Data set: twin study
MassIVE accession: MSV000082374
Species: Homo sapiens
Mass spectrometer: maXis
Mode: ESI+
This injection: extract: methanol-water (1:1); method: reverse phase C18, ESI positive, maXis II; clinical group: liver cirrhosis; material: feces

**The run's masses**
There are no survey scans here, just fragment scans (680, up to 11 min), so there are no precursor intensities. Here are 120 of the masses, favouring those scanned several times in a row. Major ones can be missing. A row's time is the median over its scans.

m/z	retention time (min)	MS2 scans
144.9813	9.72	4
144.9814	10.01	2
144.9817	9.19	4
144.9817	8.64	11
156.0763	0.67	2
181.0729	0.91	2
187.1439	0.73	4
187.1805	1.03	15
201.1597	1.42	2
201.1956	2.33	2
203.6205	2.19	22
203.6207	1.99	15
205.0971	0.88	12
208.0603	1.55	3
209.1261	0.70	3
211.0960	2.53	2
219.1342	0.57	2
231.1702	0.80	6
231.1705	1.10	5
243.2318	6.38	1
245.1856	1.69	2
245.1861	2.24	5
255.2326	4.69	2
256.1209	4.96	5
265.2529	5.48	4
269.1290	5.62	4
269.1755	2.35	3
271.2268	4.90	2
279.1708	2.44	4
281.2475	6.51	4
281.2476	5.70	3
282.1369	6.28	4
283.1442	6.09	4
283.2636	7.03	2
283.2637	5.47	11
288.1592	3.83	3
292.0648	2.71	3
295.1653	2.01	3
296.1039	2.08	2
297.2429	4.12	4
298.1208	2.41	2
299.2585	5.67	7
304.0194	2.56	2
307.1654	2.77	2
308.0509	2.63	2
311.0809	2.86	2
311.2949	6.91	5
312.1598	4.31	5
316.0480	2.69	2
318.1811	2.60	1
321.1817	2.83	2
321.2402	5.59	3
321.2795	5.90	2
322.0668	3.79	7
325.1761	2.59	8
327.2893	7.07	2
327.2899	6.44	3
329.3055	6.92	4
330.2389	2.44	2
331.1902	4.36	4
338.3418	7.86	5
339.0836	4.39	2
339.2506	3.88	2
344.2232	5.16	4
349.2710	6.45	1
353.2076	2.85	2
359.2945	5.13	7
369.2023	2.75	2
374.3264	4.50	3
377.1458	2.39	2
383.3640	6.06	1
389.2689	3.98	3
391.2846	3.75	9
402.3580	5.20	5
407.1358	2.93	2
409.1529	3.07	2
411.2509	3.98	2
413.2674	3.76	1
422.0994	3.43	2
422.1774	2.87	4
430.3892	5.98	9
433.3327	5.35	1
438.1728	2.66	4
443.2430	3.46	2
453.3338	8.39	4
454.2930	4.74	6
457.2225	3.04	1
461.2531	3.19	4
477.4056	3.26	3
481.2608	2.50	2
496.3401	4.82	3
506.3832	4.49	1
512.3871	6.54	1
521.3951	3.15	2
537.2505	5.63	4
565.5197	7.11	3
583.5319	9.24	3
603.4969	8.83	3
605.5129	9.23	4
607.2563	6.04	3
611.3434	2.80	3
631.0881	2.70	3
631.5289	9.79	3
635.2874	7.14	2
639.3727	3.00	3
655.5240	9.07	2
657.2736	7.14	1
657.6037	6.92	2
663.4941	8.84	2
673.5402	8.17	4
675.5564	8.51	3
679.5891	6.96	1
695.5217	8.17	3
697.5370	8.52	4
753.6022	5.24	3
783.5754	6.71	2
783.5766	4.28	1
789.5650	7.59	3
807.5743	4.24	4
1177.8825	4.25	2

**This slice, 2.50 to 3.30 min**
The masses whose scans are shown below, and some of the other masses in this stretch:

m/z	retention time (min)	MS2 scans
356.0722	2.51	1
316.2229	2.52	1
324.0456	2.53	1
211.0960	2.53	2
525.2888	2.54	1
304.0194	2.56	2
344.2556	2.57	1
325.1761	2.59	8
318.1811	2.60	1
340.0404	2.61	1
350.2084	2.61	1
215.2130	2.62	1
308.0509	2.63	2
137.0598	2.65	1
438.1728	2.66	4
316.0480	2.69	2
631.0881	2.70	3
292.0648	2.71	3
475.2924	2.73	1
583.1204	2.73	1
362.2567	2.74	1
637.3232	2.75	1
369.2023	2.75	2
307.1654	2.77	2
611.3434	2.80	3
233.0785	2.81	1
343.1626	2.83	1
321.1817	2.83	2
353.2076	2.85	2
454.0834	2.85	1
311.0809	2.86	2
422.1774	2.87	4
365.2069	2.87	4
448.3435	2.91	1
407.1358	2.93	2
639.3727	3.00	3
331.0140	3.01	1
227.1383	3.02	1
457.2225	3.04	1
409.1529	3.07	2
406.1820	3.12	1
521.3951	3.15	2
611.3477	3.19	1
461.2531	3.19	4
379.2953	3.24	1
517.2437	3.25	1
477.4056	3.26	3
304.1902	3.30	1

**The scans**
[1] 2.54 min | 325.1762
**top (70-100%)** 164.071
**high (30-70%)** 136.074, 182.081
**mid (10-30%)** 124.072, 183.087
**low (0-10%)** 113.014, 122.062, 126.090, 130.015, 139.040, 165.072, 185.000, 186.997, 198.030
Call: C16H25N2O5+; most likely C16H24N2O5 as [M+H]+. No structure assigned. This scan alone may not settle the call. Confidence 0.73.
Peak formulas, by exact mass:
182.081: C9H12NO3+
164.071: C9H10NO2+
139.040: C7H7O3+
126.090: C7H12NO+

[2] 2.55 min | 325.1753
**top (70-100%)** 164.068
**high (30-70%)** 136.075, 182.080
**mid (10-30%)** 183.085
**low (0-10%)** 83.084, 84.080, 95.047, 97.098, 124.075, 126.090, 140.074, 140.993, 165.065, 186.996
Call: C16H25N2O5+; most likely C16H24N2O5 as [M+H]+. No structure assigned. This scan alone may not settle the call. Confidence 0.73.
Peak formulas, by exact mass:
182.080: C9H12NO3+
165.065: C8H9N2O2+
140.993: C4HN2O4+
136.075: C8H10NO+
126.090: C7H12NO+
124.075: C7H10NO+
84.080: C5H10N+

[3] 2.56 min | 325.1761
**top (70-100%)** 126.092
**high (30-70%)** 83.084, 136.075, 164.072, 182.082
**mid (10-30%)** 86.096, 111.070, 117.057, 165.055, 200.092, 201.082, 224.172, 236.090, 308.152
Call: C16H25N2O5+; most likely C16H24N2O5 as [M+H]+. No structure assigned. This scan alone may not settle the call. Confidence 0.71.
Peak formulas, by exact mass:
236.090: C12H14NO4+ loss of C4H11NO
200.092: C9H14NO4+
182.082: C9H12NO3+
165.055: C9H9O3+
136.075: C8H10NO+
126.092: C7H12NO+
117.057: C8H7N+•
86.096: C5H12N+

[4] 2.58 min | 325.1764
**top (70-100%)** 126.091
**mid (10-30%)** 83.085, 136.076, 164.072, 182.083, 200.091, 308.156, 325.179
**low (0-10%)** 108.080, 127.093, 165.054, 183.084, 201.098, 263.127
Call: Ion formula probably C16H25N2O5+. Confidence 0.58.
Peak formulas, by exact mass:
325.179: C16H25N2O5+ precursor
200.091: C9H14NO4+
165.054: C9H9O3+
136.076: C8H10NO+
126.091: C7H12NO+
108.080: C7H10N+
83.085: C6H11+

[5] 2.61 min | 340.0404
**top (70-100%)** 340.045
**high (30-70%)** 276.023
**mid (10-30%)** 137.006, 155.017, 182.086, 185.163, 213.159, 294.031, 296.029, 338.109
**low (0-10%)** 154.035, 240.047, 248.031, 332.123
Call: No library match. Formula: undetermined. Losses from the precursor: CH2O2 + H2O to 276.023.

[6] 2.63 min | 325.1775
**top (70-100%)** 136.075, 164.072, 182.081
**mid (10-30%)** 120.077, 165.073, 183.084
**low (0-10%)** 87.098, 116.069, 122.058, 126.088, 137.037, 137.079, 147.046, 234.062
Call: Ion formula probably C16H25N2O5+. This scan alone may not settle the call. Confidence 0.69.
Peak formulas, by exact mass:
182.081: C9H12NO3+
136.075: C8H10NO+

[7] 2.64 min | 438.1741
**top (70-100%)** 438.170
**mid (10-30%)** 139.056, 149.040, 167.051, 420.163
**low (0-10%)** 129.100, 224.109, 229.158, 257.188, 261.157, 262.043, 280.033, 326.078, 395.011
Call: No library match. Formula: undetermined. Losses from the precursor: H2O to 420.163.

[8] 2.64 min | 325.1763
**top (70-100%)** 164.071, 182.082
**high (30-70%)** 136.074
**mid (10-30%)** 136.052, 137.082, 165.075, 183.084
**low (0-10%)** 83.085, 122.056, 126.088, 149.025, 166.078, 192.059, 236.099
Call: Ion formula probably C16H25N2O5+. This scan alone may not settle the call.

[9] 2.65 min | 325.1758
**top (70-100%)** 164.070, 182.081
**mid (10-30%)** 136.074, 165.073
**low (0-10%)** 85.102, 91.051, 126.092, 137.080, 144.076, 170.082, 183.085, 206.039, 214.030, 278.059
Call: Ion formula probably C16H25N2O5+. This scan alone may not settle the call. Confidence 0.68.
Peak formulas, by exact mass:
182.081: C9H12NO3+
164.070: C9H10NO2+
126.092: C7H12NO+
91.051: C2H7N2O2+

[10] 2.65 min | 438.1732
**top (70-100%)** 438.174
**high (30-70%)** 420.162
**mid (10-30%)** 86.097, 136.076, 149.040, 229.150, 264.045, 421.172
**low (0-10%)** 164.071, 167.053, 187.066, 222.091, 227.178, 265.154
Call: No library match. Formula: undetermined. Losses from the precursor: H2O to 420.162. Low-mass fragments fit 136.076 C8H10NO+, 86.097 C5H12N+.

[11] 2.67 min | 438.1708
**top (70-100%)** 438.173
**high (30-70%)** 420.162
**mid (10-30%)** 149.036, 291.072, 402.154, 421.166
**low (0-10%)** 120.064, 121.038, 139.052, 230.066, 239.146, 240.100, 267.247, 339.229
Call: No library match. Formula: undetermined.

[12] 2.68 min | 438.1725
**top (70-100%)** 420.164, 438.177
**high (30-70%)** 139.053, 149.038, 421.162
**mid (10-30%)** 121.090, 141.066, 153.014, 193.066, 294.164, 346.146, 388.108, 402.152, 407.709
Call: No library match. Formula: undetermined. Losses from the precursor: 2 H2O to 402.152.

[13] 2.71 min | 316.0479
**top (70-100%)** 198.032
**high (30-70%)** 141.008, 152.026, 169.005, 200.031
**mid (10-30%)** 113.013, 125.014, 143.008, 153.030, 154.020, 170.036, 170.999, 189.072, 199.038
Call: Ion formula probably C15H11ClN3O3+.

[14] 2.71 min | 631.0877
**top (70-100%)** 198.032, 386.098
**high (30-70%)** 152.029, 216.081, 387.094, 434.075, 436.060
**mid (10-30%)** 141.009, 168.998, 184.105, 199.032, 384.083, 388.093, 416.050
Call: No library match. Formula: undetermined.

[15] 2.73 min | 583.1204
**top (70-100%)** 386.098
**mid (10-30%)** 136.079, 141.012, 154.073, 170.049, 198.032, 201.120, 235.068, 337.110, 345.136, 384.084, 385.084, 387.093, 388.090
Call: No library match. Formula: undetermined.

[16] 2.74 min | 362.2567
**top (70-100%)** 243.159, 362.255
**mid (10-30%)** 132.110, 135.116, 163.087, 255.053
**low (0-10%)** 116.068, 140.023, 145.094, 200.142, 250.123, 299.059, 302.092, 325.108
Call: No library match. Formula: undetermined. Low-mass fragments fit 135.116 C10H15+.

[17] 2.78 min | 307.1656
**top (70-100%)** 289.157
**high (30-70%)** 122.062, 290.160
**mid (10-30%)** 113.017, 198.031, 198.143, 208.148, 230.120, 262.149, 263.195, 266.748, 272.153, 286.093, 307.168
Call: Ion formula probably C16H23N2O4+. This scan alone may not settle the call. Some main peaks are unassigned, so the spectrum may be mixed.

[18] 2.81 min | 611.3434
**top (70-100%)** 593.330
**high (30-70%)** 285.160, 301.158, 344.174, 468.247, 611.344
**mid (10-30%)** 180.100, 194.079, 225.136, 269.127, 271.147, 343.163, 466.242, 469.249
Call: C33H47N4O7+; most likely C33H46N4O7 as [M+H]+. No structure assigned. This scan alone may not settle the call. Confidence 0.90.
Peak formulas, by exact mass:
611.344: C33H47N4O7+ precursor
593.330: C33H45N4O6+ loss of H2O
468.247: C26H34N3O5+
344.174: C22H22N3O+
343.163: C19H23N2O4+
301.158: C22H21O+
285.160: C17H21N2O2+
271.147: C21H19+
269.127: C16H17N2O2+
225.136: C12H19NO3+•
180.100: C8H12N4O+•

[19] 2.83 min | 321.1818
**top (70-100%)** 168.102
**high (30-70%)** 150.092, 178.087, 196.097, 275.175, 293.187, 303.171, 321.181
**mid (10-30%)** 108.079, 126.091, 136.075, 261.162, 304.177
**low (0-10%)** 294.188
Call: C17H25N2O4+; most likely C17H24N2O4 as [M+H]+. No structure assigned. Confidence 0.89.
Peak formulas, by exact mass:
321.181: C17H25N2O4+ precursor
303.171: C17H23N2O3+ loss of H2O
275.175: C16H23N2O2+ loss of CH2O2
196.097: C10H14NO3+
168.102: C9H14NO2+
150.092: C9H12NO+
136.075: C8H10NO+
126.091: C7H12NO+

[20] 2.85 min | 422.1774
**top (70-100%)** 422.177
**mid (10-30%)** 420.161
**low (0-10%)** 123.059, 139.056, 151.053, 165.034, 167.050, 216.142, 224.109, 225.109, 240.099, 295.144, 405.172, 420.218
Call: C22H26F2NO5+; most likely C22H25F2NO5 as [M+H]+. No structure assigned. Confidence 0.74.
Peak formulas, by exact mass:
422.177: C22H26F2NO5+ precursor
225.109: C13H15F2O+
224.109: C9H16F2NO3+
151.053: C12H7+
Ranked candidates for C22H25F2NO5 [M+H]+:
OC1CC(C(O)CNCC(O)C2CCc3cc(F)ccc3O2)Oc2ccc(F)cc21 0.19
Oc1cc(F)cc2c1OC(C(O)CNCC(O)C1CCc3cc(F)ccc3O1)CC2 0.07
Oc1ccc2c(c1F)CCC(C(O)CNCC(O)C1CCc3cc(F)ccc3O1)O2 0.07
Oc1c(F)ccc2c1CCC(C(O)CNCC(O)C1CCc3cc(F)ccc3O1)O2 (in silico) 0.04
Oc1cc2c(cc1F)CCC(C(O)CNCC(O)C1CCc3cc(F)ccc3O1)O2 (in silico) 0.03
other 0.60

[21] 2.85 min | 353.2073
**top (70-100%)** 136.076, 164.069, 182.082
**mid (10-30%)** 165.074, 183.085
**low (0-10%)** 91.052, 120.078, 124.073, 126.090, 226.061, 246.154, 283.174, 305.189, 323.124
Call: Ion formula probably C18H29N2O5+. Confidence 0.71.
Peak formulas, by exact mass:
182.082: C9H12NO3+
164.069: C9H10NO2+
136.076: C8H10NO+
126.090: C7H12NO+

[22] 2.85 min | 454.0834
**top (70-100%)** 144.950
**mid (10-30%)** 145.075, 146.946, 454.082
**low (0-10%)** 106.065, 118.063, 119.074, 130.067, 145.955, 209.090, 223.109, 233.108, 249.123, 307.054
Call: Ion formula probably C19H21ClN3O6S+. Confidence 0.60.
Peak formulas, by exact mass:
454.082: C19H21ClN3O6S+ precursor
249.123: C13H17N2O3+
233.108: C15H18Cl+
209.090: C10H13N2O3+
145.075: C9H9N2+
144.950: C5H2ClOS+
130.067: C6H12NS+
106.065: C7H8N+

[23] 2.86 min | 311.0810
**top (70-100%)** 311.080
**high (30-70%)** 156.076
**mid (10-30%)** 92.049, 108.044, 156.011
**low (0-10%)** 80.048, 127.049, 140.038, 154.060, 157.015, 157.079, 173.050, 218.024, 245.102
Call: Likely Sulfadimethoxine, COc1cc(NS(=O)(=O)c2ccc(N)cc2)nc(OC)n1 (C12H14N4O4S, [M+H]+). Confidence 0.77.
Peak formulas, by exact mass:
311.080: C12H15N4O4S+ precursor
245.102: C12H13N4O2+ loss of H2O2S
218.024: C9H6N4OS+•
156.076: C6H10N3O2+ (*Nc1cc(OC)nc(OC)n1)
156.011: C6H6NO2S+ (*S(=O)(=O)c1ccc(N)cc1)
154.060: C6H8N3O2+ (*Nc1cc(OC)nc(OC)n1)
127.049: C5H7N2O2+
108.044: C6H6NO+
92.049: C6H6N+ (*c1ccc(N)cc1)
Ranked candidates for C12H14N4O4S [M+H]+:
Sulfadimethoxine, COc1cc(NS(=O)(=O)c2ccc(N)cc2)nc(OC)n1 0.77
sulphamoprine, COc1cc(OC)nc(NS(=O)(=O)c2ccc(N)cc2)n1 0.09
Sulfadoxine, COc1ncnc(NS(=O)(=O)c2ccc(N)cc2)c1OC 0.05
other 0.09

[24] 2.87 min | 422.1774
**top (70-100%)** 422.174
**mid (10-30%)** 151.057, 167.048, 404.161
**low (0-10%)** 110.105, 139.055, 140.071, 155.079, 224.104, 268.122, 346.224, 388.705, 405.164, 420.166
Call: Ion formula probably C22H26F2NO5+.

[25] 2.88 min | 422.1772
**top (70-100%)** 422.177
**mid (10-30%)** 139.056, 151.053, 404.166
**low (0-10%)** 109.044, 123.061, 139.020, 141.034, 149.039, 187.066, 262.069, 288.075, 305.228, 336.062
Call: Ion formula probably C22H26F2NO5+. Confidence 0.67.
Peak formulas, by exact mass:
422.177: C22H26F2NO5+ precursor
404.166: C22H24F2NO4+ loss of H2O
288.075: C20H10F2+•
262.069: C13H12NO5+
151.053: C12H7+
141.034: C7H6FO2+
139.056: C5H9F2O2+
139.020: C4H5F2O3+
123.061: C5H9F2O+
109.044: C7H6F+
Ranked candidates for C22H25F2NO5 [M+H]+:
OC1CC(C(O)CNCC(O)C2CCc3cc(F)ccc3O2)Oc2ccc(F)cc21 0.32
OC(CNCC(O)C1Oc2ccc(F)cc2CC1O)C1CCc2cc(F)ccc2O1 (in silico) 0.04
Oc1cc(F)cc2c1OC(C(O)CNCC(O)C1CCc3cc(F)ccc3O1)CC2 0.03
other 0.61

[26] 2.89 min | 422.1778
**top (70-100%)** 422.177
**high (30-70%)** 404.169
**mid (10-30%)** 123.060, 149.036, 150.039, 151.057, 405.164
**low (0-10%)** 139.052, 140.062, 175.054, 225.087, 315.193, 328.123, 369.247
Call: Ion formula probably C22H26F2NO5+. This scan alone may not settle the call.

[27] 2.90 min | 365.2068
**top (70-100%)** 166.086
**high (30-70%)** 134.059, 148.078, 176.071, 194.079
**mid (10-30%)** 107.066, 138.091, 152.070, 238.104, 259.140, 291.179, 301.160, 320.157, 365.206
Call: Ion formula probably C19H29N2O5+. This scan alone may not settle the call.

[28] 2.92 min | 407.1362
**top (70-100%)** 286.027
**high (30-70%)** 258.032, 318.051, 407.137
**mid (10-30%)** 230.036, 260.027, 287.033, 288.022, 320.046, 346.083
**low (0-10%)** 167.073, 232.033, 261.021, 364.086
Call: Likely Amlodipine metabolite M9, CCOC(=O)c1c(COCCN)nc(C)c(C(=O)OC)c1-c1ccccc1Cl (C20H23ClN2O5, [M+H]+). Confidence 0.87. Likely class: Pyridines and derivatives.
Peak formulas, by exact mass:
407.137: C20H24ClN2O5+ precursor
346.083: C18H17ClNO4+ (*Cc1nc(C)c(C(=O)OC)c(-c2ccccc2Cl)c1C(=O)OCC)
320.046: C16H13ClO5+•
318.051: C16H13ClNO4+ loss of C4H11NO
258.032: C14H9ClNO2+
230.036: C13H9ClNO+
Ranked candidates for C20H23ClN2O5 [M+H]+:
Amlodipine metabolite M9, CCOC(=O)c1c(COCCN)nc(C)c(C(=O)OC)c1-c1ccccc1Cl 0.87
other 0.13

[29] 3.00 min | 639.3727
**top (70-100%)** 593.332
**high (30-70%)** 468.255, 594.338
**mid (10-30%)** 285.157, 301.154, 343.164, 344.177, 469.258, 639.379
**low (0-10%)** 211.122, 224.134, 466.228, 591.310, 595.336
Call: C35H51N4O7+; most likely C35H50N4O7 as [M+H]+. No structure assigned. Confidence 0.89.
Peak formulas, by exact mass:
639.379: C35H51N4O7+ precursor
593.332: C33H45N4O6+ loss of C2H6O
468.255: C22H36N4O7+•
344.177: C24H24O2+•
343.164: C19H23N2O4+
301.154: C17H21N2O3+
211.122: C14H15N2+

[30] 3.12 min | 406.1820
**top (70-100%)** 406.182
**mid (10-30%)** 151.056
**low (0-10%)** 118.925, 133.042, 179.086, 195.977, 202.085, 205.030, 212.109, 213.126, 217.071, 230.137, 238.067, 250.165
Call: [M+H]+ of C22H25F2NO4; best candidate, uncertain: Nebivolol, OC(CNCC(O)C1CCc2cc(F)ccc2O1)C1CCc2cc(F)ccc2O1. Confidence 0.56.
Peak formulas, by exact mass:
406.182: C22H26F2NO4+ precursor
238.067: C12H10F2NO2+
230.137: C11H20NO4+
217.071: C13H9F2N+•
213.126: C15H17O+
212.109: C8H16F2NO3+
202.085: C12H12NO2+
Ranked candidates for C22H25F2NO4 [M+H]+:
Nebivolol, OC(CNCC(O)C1CCc2cc(F)ccc2O1)C1CCc2cc(F)ccc2O1 0.56
OCCN(CC(O)C1CCc2cc(F)ccc2O1)C1CCc2cc(F)ccc2O1 0.04
OCC(NCC(O)C1CCc2cc(F)ccc2O1)C1CCc2cc(F)ccc2O1 0.04
OCCNCC(O)(C1CCc2cc(F)ccc2O1)C1CCc2cc(F)ccc2O1 0.03
CC(O)(NCC(O)C1CCc2cc(F)ccc2O1)C1CCc2cc(F)ccc2O1 0.03
other 0.30

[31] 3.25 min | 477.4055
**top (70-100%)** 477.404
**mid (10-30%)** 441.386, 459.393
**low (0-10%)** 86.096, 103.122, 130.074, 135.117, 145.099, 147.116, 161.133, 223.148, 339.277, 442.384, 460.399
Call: C29H53N2O3+; most likely C29H52N2O3 as [M+H]+. No structure assigned.

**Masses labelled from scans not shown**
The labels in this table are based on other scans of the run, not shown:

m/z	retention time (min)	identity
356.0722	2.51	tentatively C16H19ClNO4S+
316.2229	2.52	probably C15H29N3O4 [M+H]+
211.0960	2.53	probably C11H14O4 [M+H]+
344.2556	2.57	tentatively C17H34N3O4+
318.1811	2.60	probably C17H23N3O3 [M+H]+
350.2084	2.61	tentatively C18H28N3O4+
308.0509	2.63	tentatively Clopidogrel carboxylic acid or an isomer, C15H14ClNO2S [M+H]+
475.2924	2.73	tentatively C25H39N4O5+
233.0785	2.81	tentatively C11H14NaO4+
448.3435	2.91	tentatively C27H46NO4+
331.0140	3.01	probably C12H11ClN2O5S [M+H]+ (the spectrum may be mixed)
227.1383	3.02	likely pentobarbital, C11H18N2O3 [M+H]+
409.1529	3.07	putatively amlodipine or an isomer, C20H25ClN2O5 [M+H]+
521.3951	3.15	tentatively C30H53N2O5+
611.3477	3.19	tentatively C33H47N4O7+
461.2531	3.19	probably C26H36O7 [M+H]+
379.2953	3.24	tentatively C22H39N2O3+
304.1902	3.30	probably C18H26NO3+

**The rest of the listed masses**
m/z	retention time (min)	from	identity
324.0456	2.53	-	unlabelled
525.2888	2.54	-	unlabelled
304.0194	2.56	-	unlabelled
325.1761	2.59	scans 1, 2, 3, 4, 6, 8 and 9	probably C16H24N2O5 [M+H]+
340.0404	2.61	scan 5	unlabelled
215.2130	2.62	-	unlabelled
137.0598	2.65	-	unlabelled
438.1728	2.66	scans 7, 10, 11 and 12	unlabelled
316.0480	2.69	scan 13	tentatively C15H11ClN3O3+
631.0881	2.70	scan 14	unlabelled
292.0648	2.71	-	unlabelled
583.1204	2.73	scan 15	unlabelled
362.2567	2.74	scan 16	unlabelled
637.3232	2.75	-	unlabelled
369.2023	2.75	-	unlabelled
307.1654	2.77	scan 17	tentatively C16H23N2O4+ (the spectrum may be mixed)
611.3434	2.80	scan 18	probably C33H46N4O7 [M+H]+
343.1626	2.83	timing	probably [M+Na]+ of the molecule that gives 321.1817 (C17H24N2O4)
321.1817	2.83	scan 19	probably C17H24N2O4 [M+H]+
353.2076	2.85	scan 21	tentatively C18H29N2O5+
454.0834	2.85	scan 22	tentatively C19H21ClN3O6S+
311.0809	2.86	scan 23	likely Sulfadimethoxine, C12H14N4O4S [M+H]+, often an added standard
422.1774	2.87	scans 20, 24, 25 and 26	probably C22H25F2NO5 [M+H]+
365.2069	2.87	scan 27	tentatively C19H29N2O5+
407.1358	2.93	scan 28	likely Amlodipine metabolite M9, C20H23ClN2O5 [M+H]+
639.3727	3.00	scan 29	probably C35H50N4O7 [M+H]+
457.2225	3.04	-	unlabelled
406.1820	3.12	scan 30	tentatively Nebivolol, C22H25F2NO4 [M+H]+
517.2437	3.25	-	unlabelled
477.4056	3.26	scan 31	probably C29H52N2O3 [M+H]+

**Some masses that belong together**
- At 2.83 min, 2 masses probably come from one molecule, C17H24N2O4: 321.1817 [M+H]+ and 343.1626 [M+Na]+.